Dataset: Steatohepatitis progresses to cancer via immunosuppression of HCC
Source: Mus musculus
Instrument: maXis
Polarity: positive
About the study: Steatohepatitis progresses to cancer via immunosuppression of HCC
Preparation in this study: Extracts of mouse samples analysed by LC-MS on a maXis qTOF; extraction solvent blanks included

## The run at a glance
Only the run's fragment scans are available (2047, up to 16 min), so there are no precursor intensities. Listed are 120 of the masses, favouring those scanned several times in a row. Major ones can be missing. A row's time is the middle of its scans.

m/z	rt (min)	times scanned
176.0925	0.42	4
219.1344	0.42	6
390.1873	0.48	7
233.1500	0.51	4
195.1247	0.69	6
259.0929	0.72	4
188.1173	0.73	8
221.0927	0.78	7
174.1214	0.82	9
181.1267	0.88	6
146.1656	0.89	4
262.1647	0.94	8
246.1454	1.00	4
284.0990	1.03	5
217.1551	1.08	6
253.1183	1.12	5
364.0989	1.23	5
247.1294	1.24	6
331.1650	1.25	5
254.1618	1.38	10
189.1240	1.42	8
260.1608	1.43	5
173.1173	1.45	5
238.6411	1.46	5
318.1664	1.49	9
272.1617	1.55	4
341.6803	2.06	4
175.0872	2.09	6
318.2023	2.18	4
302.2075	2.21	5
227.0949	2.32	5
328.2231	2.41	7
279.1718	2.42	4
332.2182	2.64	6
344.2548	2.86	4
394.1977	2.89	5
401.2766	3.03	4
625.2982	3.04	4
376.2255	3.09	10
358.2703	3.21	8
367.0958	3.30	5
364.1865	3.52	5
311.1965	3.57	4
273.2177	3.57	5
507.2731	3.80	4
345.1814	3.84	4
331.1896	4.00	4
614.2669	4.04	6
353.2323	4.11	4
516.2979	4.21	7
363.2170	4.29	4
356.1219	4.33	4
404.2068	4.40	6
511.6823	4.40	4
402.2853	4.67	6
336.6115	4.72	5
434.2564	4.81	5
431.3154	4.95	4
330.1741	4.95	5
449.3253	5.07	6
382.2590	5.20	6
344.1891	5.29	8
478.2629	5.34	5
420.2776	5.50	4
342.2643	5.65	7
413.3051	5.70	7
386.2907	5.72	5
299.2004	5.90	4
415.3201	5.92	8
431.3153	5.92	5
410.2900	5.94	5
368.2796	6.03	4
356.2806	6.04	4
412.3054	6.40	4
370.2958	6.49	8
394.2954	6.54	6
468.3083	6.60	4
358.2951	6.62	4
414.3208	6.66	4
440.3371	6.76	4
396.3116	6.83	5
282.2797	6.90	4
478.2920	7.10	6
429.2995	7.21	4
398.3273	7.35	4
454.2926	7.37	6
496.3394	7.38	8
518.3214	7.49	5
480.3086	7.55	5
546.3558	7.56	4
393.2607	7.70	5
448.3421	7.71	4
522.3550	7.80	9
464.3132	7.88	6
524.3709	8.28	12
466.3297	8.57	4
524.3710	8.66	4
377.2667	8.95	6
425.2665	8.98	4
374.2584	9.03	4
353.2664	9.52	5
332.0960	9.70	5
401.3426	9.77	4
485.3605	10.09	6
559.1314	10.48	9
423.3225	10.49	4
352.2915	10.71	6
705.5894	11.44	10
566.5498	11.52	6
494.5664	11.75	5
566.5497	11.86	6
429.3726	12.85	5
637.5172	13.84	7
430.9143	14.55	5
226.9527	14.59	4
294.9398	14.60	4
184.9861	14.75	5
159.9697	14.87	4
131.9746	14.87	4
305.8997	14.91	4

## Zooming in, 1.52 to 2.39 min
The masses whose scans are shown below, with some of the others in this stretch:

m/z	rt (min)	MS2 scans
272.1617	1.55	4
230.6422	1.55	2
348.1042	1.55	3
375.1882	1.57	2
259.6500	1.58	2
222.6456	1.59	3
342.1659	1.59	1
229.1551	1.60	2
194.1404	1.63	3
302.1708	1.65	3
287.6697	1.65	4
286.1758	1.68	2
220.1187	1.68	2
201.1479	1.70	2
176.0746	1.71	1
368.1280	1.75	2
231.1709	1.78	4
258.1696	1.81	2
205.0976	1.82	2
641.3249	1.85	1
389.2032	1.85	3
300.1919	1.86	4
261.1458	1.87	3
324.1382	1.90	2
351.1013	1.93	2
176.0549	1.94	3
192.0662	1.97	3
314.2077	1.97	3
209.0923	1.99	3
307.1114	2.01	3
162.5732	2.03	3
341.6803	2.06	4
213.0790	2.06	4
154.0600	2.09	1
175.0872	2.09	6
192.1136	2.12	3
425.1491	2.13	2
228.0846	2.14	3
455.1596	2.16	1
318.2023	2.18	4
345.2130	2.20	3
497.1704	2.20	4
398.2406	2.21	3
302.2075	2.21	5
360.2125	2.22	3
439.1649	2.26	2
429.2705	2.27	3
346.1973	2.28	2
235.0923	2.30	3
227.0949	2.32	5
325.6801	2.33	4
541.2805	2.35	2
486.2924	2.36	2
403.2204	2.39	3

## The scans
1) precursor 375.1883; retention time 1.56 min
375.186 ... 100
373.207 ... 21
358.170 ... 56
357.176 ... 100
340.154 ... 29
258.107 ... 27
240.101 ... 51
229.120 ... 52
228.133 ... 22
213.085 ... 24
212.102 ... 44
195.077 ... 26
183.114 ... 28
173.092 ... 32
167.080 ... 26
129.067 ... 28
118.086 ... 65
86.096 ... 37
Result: Best ion formula, uncertain: C15H27N4O7+. A better scan would help confirm this. Estimated probability 0.77.
Fragment ions: 375.186 C15H27N4O7+ precursor | 357.176 C15H25N4O6+ (H2O lost) | 258.107 C10H16N3O5+ | 229.120 C10H17N2O4+ | 228.133 C10H18N3O3+ | 212.102 C9H14N3O3+ | 195.077 C9H11N2O3+ | 183.114 C9H15N2O2+ | 173.092 C7H13N2O3+ | 167.080 C8H11N2O2+ | 129.067 C5H9N2O2+ | 118.086 C5H12NO2+ | 86.096 C5H12N+

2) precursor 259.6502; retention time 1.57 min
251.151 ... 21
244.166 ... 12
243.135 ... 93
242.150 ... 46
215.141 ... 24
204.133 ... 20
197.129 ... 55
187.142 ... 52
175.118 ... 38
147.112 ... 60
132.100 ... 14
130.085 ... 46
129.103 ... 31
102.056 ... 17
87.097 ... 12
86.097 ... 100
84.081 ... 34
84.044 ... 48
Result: No confident match or formula.

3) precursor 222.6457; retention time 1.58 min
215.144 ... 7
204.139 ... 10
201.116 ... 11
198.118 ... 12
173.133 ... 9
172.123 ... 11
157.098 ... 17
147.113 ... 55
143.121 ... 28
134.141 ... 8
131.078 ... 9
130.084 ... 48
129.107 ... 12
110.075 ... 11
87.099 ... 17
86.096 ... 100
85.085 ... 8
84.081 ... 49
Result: Not annotated.

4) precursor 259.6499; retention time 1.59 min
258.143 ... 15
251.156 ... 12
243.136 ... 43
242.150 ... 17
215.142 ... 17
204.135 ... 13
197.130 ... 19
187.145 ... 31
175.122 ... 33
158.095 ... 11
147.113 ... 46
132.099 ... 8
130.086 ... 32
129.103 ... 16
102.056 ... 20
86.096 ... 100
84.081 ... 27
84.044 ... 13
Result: No annotation.

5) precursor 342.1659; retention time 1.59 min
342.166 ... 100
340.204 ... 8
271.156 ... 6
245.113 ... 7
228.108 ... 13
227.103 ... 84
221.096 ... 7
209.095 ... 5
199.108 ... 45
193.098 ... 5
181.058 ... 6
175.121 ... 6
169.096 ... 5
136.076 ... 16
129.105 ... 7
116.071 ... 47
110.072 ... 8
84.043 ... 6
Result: C15H24N3O6+; most likely C15H23N3O6 as [M+H]+. No structure assigned. Estimated probability 0.92.
Fragment ions: 342.166 C15H24N3O6+ precursor | 271.156 C14H23O5+ (CHN3O lost) | 245.113 C10H17N2O5+ (C5H7NO lost) | 227.103 C10H15N2O4+ | 199.108 C9H15N2O3+ | 193.098 C10H13N2O2+ | 169.096 C8H13N2O2+ | 136.076 C8H10NO+ | 116.071 C5H10NO2+ | 110.072 C5H8N3+ | 84.043 C4H6NO+
Structure candidates for C15H23N3O6 [M+H]+, most likely first: Pro-Glu-Pro, O=C(O)CCC(NC(=O)C1CCCN1)C(=O)N1CCCC1C(=O)O: 24% | other: 76%

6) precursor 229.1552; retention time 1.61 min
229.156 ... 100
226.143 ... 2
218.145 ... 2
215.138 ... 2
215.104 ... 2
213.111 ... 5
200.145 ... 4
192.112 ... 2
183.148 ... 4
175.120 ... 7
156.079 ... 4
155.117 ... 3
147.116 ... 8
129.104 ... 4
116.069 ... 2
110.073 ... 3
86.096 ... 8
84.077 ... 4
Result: Best ion formula, uncertain: C11H21N2O3+. A better scan would help confirm this.

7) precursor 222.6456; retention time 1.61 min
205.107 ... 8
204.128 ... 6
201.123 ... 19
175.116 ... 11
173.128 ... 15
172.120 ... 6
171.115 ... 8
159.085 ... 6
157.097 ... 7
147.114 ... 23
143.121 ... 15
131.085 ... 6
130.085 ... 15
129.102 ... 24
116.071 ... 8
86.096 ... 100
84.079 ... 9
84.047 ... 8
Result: No confident match or formula.

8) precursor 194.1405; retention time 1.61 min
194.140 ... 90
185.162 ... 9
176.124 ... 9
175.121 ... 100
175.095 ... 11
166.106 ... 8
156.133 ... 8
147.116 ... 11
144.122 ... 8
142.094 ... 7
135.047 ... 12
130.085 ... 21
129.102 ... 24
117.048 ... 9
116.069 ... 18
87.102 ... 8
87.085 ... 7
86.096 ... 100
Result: Fragments with one fitting formula: 86.096 C5H12N+. Often a marker: 86.096 (leucine or isoleucine immonium); isomers are possible. Formula candidates: C8H20NO4+ 0.11.

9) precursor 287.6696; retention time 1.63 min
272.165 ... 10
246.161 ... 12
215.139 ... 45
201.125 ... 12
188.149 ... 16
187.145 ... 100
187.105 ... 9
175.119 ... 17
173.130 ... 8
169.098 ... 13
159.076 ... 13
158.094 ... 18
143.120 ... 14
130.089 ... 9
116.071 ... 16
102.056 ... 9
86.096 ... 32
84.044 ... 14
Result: Fragments with one fitting formula: 86.096 C5H12N+. Often a marker: 86.096 (leucine or isoleucine immonium); isomers are possible.

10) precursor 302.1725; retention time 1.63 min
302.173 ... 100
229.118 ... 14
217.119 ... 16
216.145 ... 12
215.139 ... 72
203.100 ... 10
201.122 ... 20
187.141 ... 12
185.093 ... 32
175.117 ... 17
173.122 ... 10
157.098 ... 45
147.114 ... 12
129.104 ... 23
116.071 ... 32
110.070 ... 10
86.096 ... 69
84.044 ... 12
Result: C13H24N3O5+; most likely C13H23N3O5 as [M+H]+. No structure assigned. Estimated probability 0.83.
Fragment ions: 302.173 C13H24N3O5+ precursor | 229.118 C10H17N2O4+ (C3H7NO lost) | 217.119 C9H17N2O4+ (C4H7NO lost) | 215.139 C10H19N2O3+ (C3H5NO2 lost) | 203.100 C8H15N2O4+ (C5H9NO lost) | 201.122 C9H17N2O3+ | 185.093 C8H13N2O3+ | 157.098 C7H13N2O2+ | 147.114 C6H15N2O2+ | 116.071 C5H10NO2+ | 110.070 C5H8N3+ | 86.096 C5H12N+ | 84.044 C4H6NO+

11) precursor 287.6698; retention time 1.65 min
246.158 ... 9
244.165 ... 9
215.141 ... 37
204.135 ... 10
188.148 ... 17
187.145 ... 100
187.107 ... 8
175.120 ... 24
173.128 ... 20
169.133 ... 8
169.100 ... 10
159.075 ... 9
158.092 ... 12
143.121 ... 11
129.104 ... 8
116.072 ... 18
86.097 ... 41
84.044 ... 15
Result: Fragments with one fitting formula: 86.097 C5H12N+. Often a marker: 86.097 (leucine or isoleucine immonium); isomers are possible.

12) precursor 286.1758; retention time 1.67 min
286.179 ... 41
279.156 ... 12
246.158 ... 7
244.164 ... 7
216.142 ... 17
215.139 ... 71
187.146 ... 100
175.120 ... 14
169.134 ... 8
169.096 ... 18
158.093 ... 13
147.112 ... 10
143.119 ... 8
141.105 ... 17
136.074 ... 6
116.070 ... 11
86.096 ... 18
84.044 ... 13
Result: The ion is C13H24N3O4+. Estimated probability 0.93.
Fragment ions: 286.179 C13H24N3O4+ precursor | 244.164 C11H22N3O3+ (C2H2O lost) | 215.139 C10H19N2O3+ (C3H5NO lost) | 187.146 C9H19N2O2+ (C4H5NO2 lost) | 169.134 C9H17N2O+ | 169.096 C8H13N2O2+ | 158.093 C6H12N3O2+ | 147.112 C6H15N2O2+ | 143.119 C7H15N2O+ | 136.074 C8H10NO+ | 116.070 C5H10NO2+ | 86.096 C5H12N+ | 84.044 C4H6NO+

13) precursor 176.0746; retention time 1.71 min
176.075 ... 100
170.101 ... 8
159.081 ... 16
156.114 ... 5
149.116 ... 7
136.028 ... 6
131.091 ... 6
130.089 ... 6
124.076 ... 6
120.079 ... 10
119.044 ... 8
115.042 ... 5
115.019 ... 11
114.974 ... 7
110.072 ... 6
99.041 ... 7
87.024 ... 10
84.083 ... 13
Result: Not annotated.

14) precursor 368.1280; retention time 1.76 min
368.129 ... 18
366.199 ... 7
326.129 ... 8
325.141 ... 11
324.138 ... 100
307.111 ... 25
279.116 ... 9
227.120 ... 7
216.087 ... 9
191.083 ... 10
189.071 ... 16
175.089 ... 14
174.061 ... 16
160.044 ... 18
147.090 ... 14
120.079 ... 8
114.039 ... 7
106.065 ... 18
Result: C16H22N3O5S+; most likely C16H21N3O5S as [M+H]+. No structure assigned. Estimated probability 0.96.
Fragment ions: 368.129 C16H22N3O5S+ precursor | 324.138 C15H22N3O3S+ (CO2 lost) | 307.111 C15H19N2O3S+ (CH3NO2 lost) | 279.116 C14H19N2O2S+ (C2H3NO3 lost) | 227.120 C11H19N2OS+ | 216.087 C9H14NO5+ | 175.089 C7H15N2OS+ | 160.044 C6H10NO2S+ | 147.090 C9H11N2+ | 120.079 C8H10N+ | 114.039 C5H8NS+ | 106.065 C7H8N+
Structure candidates for C16H21N3O5S [M+H]+, most likely first: CC1(C)SC(C(NC(=O)C(N)c2ccccc2)C(=O)O)NC1C(=O)O: 51% | other: 49%

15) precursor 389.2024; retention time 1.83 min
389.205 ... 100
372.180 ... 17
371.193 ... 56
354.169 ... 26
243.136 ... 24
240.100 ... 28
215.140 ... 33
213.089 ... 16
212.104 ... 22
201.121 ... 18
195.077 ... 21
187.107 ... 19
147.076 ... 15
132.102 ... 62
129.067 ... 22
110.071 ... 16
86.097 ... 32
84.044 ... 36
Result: C16H29N4O7+; most likely C16H28N4O7 as [M+H]+. No structure assigned. Estimated probability 0.98.
Fragment ions: 389.205 C16H29N4O7+ precursor | 371.193 C16H27N4O6+ (H2O lost) | 354.169 C16H24N3O6+ (H2O + NH3 lost) | 240.100 C15H14NO2+ | 215.140 C10H19N2O3+ | 201.121 C9H17N2O3+ | 195.077 C9H11N2O3+ | 187.107 C8H15N2O3+ | 147.076 C5H11N2O3+ | 132.102 C6H14NO2+ | 129.067 C5H9N2O2+ | 110.071 C5H8N3+ | 86.097 C5H12N+ | 84.044 C4H6NO+

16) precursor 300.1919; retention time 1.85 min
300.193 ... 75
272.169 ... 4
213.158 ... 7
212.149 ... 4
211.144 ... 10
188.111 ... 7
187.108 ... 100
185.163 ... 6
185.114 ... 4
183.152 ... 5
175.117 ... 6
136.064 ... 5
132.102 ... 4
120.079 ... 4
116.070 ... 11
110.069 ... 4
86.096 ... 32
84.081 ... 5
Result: C14H26N3O4+; most likely C14H25N3O4 as [M+H]+. No structure assigned. Estimated probability 0.94.
Fragment ions: 300.193 C14H26N3O4+ precursor | 213.158 C11H21N2O2+ (C3H5NO2 lost) | 211.144 C11H19N2O2+ (C3H7NO2 lost) | 187.108 C8H15N2O3+ | 185.163 C10H21N2O+ | 132.102 C6H14NO2+ | 116.070 C5H10NO2+ | 86.096 C5H12N+ | 84.081 C5H10N+
Structure candidates for C14H25N3O4 [M+H]+, most likely first: Ile-Pro-Ala, CCC(C)C(N)C(=O)N1CCCC1C(=O)NC(C)C(=O)O: 14% | Leu-Pro-Ala, CC(C)CC(N)C(=O)N1CCCC1C(=O)NC(C)C(=O)O: 10% | other: 76%

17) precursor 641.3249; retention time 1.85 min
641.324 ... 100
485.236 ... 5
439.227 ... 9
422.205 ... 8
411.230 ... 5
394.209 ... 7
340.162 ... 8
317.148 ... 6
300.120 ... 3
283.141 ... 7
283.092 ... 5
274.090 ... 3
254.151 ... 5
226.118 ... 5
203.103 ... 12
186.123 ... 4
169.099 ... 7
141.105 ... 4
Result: C27H45N8O10+; most likely C27H44N8O10 as [M+H]+. No structure assigned. Estimated probability 0.91.
Fragment ions: 641.324 C27H45N8O10+ precursor | 226.118 C10H16N3O3+ | 186.123 C8H16N3O2+

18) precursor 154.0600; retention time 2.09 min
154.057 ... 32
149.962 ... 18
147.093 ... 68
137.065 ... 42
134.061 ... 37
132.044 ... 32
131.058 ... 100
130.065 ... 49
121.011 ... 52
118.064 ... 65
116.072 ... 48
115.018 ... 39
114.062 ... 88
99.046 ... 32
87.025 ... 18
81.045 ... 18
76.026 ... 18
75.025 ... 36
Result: Fragments with one fitting formula: 81.045 C4H5N2+.

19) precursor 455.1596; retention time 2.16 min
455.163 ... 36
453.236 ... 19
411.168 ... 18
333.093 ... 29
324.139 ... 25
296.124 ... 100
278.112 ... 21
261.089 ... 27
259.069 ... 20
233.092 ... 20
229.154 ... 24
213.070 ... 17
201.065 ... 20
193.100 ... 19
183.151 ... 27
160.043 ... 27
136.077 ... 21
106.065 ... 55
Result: Losses from the precursor: CO2 to 411.168. Fragments with one fitting formula: 106.065 C7H8N+.

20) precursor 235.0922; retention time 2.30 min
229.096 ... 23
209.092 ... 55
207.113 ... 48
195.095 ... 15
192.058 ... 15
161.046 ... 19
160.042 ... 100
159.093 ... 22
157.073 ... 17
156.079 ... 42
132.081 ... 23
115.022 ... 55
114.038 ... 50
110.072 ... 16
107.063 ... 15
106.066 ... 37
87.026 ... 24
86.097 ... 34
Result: Fragments with one fitting formula: 106.066 C7H8N+.

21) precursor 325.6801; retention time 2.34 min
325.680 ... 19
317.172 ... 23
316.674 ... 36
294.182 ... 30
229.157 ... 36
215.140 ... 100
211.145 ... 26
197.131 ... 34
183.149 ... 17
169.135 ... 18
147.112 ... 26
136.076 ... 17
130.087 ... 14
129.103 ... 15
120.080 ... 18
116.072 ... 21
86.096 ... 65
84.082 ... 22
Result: Fragments with one fitting formula: 116.072 C5H10NO2+, 86.096 C5H12N+, 84.082 C5H10N+. Often a marker: 86.096 (leucine or isoleucine immonium), 84.082 (lysine or pipecolate immonium); isomers are possible.

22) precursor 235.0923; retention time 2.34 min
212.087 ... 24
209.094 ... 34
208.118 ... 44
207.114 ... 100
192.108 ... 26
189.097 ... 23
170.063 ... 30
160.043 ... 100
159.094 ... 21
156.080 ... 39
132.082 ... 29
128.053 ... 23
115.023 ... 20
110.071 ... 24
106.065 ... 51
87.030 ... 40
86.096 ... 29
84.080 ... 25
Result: Fragments with one fitting formula: 86.096 C5H12N+, 84.080 C5H10N+. Often a marker: 86.096 (leucine or isoleucine immonium), 84.080 (lysine or pipecolate immonium); isomers are possible.

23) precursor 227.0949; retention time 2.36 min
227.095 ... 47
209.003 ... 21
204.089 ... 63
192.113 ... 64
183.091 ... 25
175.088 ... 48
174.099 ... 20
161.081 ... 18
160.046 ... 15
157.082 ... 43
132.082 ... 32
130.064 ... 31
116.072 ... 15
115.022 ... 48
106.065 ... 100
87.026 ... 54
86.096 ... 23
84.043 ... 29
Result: Fragments with one fitting formula: 86.096 C5H12N+. Often a marker: 86.096 (leucine or isoleucine immonium); isomers are possible.

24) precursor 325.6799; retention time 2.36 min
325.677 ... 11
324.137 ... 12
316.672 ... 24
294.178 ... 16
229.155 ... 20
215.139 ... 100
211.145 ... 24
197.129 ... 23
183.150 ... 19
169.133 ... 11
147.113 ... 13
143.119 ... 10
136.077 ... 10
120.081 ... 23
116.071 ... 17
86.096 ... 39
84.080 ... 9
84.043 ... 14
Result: Fragments with one fitting formula: 120.081 C8H10N+, 116.071 C5H10NO2+, 86.096 C5H12N+, 84.080 C5H10N+. Often a marker: 120.081 (phenylalanine immonium), 86.096 (leucine or isoleucine immonium); isomers are possible.

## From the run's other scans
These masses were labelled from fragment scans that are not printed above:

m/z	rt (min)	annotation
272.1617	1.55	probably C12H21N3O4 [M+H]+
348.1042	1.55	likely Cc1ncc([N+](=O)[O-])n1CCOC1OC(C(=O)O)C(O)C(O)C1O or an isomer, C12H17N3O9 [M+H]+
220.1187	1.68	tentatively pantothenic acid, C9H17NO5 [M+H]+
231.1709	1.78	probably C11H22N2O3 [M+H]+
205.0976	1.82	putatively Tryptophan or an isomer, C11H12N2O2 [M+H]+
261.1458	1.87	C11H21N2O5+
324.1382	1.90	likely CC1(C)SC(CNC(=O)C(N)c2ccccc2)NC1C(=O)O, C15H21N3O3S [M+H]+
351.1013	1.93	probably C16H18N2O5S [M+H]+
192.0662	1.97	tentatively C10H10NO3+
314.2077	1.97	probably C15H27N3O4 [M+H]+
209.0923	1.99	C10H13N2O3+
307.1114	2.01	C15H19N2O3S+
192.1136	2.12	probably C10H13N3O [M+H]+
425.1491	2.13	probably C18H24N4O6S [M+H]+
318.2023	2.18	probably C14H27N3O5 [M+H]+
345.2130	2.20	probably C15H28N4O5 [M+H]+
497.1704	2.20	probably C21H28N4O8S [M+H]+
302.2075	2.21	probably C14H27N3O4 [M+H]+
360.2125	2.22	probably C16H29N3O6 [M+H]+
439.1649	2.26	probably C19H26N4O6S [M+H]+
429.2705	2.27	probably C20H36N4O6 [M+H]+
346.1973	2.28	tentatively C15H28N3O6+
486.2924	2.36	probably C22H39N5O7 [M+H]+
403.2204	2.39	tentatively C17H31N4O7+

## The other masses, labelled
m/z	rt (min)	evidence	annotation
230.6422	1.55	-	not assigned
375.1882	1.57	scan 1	tentatively C15H27N4O7+
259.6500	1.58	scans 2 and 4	not assigned
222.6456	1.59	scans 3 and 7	not assigned
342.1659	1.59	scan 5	probably C15H23N3O6 [M+H]+
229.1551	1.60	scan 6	tentatively C11H21N2O3+
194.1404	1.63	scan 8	not assigned
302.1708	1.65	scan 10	probably C13H23N3O5 [M+H]+
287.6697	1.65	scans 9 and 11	not assigned
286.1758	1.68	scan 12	C13H24N3O4+
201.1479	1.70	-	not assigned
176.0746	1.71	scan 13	not assigned
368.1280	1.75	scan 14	probably C16H21N3O5S [M+H]+
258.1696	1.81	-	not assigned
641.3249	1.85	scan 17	probably C27H44N8O10 [M+H]+
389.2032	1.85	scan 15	probably C16H28N4O7 [M+H]+
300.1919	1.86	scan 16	probably C14H25N3O4 [M+H]+
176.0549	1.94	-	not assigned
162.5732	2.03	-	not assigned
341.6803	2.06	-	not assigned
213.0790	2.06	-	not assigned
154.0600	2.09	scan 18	not assigned
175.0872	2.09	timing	probably [M+H-NH3]+ of the molecule that gives 192.1136 (C10H13N3O)
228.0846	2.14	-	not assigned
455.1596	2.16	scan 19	not assigned
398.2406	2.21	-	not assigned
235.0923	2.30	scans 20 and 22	not assigned
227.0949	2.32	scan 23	not assigned
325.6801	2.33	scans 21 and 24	not assigned
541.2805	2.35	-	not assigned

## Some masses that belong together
- At 2.12 min, 2 masses probably come from one molecule, C10H13N3O: 192.1136 [M+H]+ and 175.0872 [M+H-NH3]+.